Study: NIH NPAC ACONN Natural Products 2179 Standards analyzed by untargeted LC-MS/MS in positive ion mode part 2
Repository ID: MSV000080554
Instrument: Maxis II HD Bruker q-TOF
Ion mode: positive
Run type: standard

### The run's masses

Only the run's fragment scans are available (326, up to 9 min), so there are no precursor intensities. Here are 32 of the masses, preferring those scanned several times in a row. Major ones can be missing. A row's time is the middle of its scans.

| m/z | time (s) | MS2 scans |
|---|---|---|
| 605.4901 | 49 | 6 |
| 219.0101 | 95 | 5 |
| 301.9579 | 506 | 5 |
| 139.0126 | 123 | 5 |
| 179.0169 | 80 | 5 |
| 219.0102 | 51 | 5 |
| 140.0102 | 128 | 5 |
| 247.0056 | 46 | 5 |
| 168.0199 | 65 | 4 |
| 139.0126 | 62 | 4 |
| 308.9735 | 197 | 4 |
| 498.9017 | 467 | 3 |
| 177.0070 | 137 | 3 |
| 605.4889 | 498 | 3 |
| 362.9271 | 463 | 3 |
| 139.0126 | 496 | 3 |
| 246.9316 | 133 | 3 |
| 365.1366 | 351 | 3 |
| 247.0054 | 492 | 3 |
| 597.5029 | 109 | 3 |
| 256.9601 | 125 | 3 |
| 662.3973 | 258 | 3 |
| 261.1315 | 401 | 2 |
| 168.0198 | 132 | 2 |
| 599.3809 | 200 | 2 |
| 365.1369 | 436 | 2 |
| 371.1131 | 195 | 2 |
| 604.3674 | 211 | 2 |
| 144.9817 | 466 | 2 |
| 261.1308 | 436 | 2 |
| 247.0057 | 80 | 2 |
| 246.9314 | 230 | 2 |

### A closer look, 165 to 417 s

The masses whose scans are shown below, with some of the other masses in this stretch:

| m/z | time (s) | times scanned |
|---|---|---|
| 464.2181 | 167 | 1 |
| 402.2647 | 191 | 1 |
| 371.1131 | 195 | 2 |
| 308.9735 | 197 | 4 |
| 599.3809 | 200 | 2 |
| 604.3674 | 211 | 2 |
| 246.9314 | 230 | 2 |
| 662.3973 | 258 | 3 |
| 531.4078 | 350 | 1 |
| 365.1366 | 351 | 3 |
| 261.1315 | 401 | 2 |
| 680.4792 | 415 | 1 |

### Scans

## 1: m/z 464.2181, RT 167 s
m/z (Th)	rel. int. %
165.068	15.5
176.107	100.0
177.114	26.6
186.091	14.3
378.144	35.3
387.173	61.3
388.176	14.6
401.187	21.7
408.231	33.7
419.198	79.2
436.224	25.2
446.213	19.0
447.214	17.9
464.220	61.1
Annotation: C26H30N3O5+; most likely C26H29N3O5 as [M+H]+. No structure assigned. Confidence 0.97.
Candidates for C26H29N3O5 [M+H]+, with the chance of each: Notoamide U, CC1(C)C=Cc2c(ccc3c2[N+]([O-])=C2C3(O)CC34NC(=O)C5(CCCN5C3=O)CC4C2(C)C)O1, p=0.27; other, p=0.73

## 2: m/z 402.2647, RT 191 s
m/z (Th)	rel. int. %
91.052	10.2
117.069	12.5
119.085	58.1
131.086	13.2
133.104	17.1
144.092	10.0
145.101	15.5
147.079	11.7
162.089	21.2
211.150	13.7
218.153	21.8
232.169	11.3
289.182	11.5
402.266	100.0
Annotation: Ion formula C24H36NO4+; adduct and structure open. Confidence 0.97.
Candidates, with the chance of each: CC1=CC2C=C(C)C(C)C3C(CC(C)C)NC(=O)C23OC(=O)C=CCC(O)CC1 as [M+H]+, p=0.06; Aspochalasin D, CC1=CC2C=C(C)C(C)C3C(CC(C)C)N=C(O)C23C(=O)C=CC(O)C(O)CC1 as [M+H]+, p=0.05; Aspochalasin J, CC1=CC2C=C(C)C(C)C3C(CC(C)C)NC(=O)C23OC(=O)C=CC(O)CCC1 as [M+H]+, p=0.04; Trichalasin F, CC1=CC2C=C(C)C(C)C3C(CC(C)C)NC(=O)C23OC(=O)CC(O)C(O)CCC1 as [M+H-H2O]+, p=0.03; other, p=0.82

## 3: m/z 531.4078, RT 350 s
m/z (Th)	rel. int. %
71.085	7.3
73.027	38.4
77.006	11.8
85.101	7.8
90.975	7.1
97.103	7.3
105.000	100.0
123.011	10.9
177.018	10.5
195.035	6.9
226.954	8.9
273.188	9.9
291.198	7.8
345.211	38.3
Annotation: C30H59O5S+; most likely C30H58O5S as [M+H]+. No structure assigned. Confidence 0.95.
Candidates for C30H58O5S [M+H]+, with the chance of each: Didodecyl 3,3'-sulphinylbispropionate, CCCCCCCCCCCCOC(=O)CC[S+]([O-])CCC(=O)OCCCCCCCCCCCC, p=0.44; CCCCCCCCCCCCOC(=O)CCSCCC(=O)OCCCCCCC(O)CCCCC, p=0.04; CCCCCCCCCCCCOC(=O)CCSCC(O)C(=O)OCCCCCCCCCCCC, p=0.03; CCCCCCCCCCCCOC(=O)CCSCCC(=O)OCCCCCCCCCCCCO (in silico), p=0.03; other, p=0.46

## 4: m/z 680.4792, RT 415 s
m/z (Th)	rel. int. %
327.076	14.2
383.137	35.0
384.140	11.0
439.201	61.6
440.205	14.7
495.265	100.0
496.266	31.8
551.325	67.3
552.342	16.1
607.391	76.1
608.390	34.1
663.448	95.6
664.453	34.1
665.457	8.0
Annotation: Ion formula C42H67NO4P+; adduct and structure open. Confidence 0.94.

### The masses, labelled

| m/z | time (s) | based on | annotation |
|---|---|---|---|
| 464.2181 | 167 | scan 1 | probably C26H29N3O5 [M+H]+ |
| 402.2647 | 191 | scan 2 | C24H36NO4+ |
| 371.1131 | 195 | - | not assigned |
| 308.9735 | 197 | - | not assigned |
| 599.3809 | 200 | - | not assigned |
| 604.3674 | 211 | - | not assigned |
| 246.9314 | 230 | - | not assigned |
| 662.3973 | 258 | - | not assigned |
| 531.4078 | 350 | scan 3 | probably C30H58O5S [M+H]+ |
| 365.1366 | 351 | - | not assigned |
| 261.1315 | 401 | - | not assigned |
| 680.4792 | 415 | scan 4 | C42H67NO4P+ |